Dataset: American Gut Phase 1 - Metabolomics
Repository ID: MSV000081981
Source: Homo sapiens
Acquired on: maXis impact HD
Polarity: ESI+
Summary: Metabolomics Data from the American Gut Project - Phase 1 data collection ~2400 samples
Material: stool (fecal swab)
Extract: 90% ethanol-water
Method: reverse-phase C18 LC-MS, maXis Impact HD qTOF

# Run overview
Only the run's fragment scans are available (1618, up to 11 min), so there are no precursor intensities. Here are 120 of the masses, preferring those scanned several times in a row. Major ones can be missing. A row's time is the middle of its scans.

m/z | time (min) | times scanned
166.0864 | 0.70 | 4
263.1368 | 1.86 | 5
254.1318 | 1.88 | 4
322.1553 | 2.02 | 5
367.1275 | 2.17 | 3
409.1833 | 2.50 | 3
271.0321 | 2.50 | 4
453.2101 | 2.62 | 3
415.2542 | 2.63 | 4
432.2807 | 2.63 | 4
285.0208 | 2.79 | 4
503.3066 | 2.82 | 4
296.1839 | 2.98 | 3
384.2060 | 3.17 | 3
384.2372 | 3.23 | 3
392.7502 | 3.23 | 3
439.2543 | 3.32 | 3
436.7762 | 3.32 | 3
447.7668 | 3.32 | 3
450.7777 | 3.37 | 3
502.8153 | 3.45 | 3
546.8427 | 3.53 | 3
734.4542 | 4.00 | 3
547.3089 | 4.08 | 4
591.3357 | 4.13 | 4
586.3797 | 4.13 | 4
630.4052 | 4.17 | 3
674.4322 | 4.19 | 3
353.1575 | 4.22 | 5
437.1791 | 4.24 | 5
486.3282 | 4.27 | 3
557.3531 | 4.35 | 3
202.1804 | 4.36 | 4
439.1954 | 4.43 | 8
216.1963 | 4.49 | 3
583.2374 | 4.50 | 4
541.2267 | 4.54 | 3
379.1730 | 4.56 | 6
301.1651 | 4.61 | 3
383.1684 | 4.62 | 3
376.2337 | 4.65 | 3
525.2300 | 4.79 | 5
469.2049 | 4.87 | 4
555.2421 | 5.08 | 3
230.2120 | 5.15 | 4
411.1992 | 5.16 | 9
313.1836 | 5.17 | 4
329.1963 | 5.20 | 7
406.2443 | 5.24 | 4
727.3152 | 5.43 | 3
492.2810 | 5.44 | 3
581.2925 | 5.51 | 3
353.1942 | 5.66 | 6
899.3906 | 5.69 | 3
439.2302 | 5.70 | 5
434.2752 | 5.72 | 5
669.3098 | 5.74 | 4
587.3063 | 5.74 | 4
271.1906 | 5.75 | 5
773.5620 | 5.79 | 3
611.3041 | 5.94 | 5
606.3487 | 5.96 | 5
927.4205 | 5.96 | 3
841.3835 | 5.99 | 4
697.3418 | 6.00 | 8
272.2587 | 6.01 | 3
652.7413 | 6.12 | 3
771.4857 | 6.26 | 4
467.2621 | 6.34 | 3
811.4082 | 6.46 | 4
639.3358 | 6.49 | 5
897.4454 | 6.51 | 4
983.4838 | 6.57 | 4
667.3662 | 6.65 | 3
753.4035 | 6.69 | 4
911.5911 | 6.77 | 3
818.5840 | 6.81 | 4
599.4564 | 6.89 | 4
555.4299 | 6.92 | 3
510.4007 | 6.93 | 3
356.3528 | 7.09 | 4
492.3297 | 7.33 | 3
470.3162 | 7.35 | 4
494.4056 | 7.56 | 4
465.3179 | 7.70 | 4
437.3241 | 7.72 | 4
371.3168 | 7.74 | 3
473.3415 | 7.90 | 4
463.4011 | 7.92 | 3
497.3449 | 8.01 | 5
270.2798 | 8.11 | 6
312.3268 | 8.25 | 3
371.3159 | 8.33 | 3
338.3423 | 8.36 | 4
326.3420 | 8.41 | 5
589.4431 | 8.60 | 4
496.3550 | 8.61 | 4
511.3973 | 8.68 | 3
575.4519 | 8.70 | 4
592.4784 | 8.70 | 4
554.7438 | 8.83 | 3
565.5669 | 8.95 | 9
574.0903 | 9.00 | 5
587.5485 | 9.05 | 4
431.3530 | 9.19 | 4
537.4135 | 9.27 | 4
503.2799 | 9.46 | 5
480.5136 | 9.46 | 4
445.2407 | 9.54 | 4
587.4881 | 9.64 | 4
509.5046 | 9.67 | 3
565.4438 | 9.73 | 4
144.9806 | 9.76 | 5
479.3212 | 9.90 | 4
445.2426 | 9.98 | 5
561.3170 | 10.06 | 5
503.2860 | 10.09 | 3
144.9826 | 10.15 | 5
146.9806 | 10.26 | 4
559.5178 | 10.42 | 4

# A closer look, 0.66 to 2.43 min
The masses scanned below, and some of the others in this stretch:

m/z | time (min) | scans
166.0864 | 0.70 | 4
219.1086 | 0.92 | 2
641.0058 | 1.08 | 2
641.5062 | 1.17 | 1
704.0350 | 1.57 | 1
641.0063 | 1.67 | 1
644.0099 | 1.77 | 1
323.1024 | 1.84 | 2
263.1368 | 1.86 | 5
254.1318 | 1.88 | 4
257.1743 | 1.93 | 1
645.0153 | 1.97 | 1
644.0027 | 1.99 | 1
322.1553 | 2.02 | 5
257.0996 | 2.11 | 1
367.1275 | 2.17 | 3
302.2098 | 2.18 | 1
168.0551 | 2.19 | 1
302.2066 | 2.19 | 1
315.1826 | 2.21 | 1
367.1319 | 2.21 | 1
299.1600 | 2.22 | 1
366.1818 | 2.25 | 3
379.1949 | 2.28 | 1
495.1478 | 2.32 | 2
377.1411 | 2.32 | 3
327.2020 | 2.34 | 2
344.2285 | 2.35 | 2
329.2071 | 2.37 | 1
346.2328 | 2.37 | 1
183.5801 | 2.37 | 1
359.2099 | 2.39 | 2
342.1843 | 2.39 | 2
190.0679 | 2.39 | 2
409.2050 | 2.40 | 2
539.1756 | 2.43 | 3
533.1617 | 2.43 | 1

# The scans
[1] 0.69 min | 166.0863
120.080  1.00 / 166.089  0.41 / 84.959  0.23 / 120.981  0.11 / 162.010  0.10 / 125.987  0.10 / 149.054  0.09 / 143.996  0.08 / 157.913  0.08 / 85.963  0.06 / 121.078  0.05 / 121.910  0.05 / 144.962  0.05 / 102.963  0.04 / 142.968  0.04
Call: [M+H]+ of C9H11NO2, probably Phenylalanine, NC(Cc1ccccc1)C(=O)O. A better scan would help confirm this.
Candidates for C9H11NO2 [M+H]+, with the chance of each: 82% Phenylalanine, NC(Cc1ccccc1)C(=O)O; 18% not listed
Peak assignments: 120.080 C8H10N+ phenylalanine immonium

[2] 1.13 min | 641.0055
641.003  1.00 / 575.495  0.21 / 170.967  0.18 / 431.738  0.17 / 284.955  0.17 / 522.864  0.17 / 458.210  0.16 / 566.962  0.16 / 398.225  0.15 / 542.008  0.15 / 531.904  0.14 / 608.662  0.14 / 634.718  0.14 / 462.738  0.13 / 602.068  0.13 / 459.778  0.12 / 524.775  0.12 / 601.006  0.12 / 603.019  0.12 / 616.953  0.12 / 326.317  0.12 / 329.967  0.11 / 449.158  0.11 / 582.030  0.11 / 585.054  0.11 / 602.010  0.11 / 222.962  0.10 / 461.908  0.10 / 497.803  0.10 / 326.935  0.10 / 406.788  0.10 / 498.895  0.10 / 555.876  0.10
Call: Likely inorganic or metal-containing ion.

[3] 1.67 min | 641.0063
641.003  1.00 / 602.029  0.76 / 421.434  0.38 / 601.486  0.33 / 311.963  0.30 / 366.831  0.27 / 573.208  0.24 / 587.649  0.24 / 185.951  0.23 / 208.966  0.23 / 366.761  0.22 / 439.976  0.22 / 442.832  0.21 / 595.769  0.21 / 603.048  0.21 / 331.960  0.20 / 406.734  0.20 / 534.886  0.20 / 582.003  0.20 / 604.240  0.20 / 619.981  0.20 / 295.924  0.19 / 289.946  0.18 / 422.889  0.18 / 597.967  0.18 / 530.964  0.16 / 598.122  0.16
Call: Likely inorganic or metal-containing ion.

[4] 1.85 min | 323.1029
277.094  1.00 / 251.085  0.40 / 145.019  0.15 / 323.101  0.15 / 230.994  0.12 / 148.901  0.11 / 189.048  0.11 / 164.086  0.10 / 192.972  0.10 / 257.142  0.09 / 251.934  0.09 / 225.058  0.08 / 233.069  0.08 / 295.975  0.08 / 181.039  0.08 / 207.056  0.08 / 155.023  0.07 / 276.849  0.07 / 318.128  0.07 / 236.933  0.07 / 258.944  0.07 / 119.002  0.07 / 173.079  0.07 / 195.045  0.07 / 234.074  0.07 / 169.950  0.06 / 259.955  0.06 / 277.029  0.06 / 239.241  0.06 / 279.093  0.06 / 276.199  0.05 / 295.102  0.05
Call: Tentative composition C18H15N2O4+. A better scan would help confirm this.

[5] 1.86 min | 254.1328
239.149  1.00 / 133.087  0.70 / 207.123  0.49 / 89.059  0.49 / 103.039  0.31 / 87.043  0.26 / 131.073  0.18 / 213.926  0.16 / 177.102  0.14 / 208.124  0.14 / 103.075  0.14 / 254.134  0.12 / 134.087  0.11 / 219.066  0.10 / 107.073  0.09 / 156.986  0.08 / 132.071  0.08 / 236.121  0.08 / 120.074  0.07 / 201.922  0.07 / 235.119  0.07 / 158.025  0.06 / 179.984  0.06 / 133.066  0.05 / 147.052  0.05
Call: Reads as magnesium adduct ion (MgC8H21N3O3Na+).

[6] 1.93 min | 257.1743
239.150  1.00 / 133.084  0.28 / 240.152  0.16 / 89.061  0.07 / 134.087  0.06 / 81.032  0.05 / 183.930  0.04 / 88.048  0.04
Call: Tentative composition C14H25O4+. Another ion of the same compound would help confirm this. Some main peaks are unassigned, so the spectrum may be mixed.

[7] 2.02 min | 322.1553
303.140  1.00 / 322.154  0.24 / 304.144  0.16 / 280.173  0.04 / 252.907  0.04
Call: Tentative composition C19H20N3O2+. A better scan would help confirm this.

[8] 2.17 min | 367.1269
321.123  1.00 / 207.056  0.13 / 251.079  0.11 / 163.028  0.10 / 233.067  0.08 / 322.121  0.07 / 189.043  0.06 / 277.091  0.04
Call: Tentative composition C18H18F3N2O3+. A better scan would help confirm this.

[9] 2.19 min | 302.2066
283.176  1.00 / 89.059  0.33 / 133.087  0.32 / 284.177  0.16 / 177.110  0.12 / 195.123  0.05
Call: Reads as magnesium adduct ion (MgC16H31O2Na+).

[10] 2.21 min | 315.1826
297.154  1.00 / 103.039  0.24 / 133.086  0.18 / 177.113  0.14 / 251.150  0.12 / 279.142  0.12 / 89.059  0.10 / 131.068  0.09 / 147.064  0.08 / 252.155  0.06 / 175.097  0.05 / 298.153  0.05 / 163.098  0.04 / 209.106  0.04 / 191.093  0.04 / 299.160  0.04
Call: Reads as magnesium adduct ion (MgC15H31O3S+).

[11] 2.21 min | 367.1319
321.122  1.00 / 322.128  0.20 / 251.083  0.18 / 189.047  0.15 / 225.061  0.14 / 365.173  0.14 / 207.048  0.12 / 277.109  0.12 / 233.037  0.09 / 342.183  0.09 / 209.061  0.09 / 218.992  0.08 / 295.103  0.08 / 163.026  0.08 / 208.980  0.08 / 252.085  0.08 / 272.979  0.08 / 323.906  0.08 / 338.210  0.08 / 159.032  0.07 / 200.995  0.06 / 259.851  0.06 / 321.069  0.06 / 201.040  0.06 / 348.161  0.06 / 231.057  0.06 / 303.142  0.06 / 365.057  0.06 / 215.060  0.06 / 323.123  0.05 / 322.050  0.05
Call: Tentative composition C17H23N2O5S+. Another ion of the same compound would help confirm this.

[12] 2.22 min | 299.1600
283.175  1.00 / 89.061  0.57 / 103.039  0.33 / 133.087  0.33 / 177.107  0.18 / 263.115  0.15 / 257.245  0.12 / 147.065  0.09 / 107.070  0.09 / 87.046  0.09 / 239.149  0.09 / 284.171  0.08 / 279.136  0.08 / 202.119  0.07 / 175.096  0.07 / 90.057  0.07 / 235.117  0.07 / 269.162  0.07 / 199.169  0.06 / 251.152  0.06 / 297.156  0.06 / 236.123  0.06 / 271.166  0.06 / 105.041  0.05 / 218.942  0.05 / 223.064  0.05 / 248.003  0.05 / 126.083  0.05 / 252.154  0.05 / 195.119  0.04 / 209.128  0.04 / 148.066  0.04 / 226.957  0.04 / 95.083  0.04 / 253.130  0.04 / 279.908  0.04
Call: Tentative composition C14H23N2O5+. The call may need more than this one scan.

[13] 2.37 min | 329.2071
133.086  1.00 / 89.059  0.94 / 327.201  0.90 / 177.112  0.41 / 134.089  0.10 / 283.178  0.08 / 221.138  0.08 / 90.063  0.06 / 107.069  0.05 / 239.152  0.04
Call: Tentative composition C14H31O8+. What was isolated is the M+2 isotope of that ion.

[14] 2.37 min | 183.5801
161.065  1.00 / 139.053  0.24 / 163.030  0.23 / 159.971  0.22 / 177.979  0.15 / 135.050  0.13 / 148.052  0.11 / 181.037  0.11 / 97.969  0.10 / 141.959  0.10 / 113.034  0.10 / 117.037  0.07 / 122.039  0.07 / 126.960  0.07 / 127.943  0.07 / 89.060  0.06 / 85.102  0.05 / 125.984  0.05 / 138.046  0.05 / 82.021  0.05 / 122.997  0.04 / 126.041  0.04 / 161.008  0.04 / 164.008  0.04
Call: No confident match or formula.

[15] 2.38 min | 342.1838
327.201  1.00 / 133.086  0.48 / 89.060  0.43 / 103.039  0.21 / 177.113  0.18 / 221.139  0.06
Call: Reads as magnesium adduct ion (MgC18H28N3S+).

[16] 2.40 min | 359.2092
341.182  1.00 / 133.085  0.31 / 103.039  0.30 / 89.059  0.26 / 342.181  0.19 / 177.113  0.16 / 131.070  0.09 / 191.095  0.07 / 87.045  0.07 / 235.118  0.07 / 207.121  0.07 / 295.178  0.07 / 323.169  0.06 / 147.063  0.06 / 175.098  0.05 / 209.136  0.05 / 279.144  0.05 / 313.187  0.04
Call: Reads as magnesium adduct ion (MgC17H35O4S+).

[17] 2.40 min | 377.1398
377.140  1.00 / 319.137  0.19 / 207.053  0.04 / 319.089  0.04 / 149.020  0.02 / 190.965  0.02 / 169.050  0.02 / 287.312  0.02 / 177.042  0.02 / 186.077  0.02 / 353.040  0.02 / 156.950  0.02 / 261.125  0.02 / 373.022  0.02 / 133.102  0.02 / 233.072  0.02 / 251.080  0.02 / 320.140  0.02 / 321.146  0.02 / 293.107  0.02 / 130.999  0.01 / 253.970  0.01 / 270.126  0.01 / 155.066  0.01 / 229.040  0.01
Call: Tentative composition C14H26NaO10+. A better scan would help confirm this.
Peak assignments: 169.050 C8H9O4+; 377.140 C14H26NaO10+ (precursor)

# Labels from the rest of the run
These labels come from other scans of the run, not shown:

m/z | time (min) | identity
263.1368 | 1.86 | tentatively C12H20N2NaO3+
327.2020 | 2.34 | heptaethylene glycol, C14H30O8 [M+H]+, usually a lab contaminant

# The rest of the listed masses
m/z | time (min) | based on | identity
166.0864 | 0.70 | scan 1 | likely Phenylalanine, C9H11NO2 [M+H]+
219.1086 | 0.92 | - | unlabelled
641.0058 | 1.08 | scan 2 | probably an inorganic or metal-containing ion
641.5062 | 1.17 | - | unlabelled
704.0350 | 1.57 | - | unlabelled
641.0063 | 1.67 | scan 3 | probably an inorganic or metal-containing ion
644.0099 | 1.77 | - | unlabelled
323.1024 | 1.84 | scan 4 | tentatively C18H15N2O4+
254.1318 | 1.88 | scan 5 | probably a magnesium adduct ion
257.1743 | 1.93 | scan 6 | tentatively C14H25O4+ (the spectrum may be mixed)
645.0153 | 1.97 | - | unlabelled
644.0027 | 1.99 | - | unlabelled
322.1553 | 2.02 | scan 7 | tentatively C19H20N3O2+
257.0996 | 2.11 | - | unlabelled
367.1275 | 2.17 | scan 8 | tentatively C18H18F3N2O3+
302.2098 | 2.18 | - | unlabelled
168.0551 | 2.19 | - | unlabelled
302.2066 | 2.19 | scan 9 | probably a magnesium adduct ion
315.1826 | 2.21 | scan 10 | probably a magnesium adduct ion, in a PEG-type series, so probably a contaminant
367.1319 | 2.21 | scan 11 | tentatively C17H23N2O5S+
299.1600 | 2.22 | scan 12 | tentatively C14H23N2O5+
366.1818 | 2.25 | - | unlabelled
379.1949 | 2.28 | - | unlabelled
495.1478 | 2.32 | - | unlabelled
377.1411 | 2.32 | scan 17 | tentatively C14H26NaO10+
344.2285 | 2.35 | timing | probably [M+NH4]+ of the molecule that gives 327.2020 (heptaethylene glycol), usually a lab contaminant
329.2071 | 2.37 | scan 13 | perhaps an isotope peak of C14H31O8+
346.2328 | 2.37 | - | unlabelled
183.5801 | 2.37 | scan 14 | unlabelled
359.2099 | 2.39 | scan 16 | probably a magnesium adduct ion, in a PEG-type series, so probably a contaminant
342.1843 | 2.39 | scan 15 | probably a magnesium adduct ion
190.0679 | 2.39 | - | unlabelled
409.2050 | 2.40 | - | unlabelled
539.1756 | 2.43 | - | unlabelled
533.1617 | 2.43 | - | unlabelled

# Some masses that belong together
- At 2.34 min, 2 masses probably come from one molecule, heptaethylene glycol (C14H30O8), usually a lab contaminant: 327.2020 [M+H]+ and 344.2285 [M+NH4]+.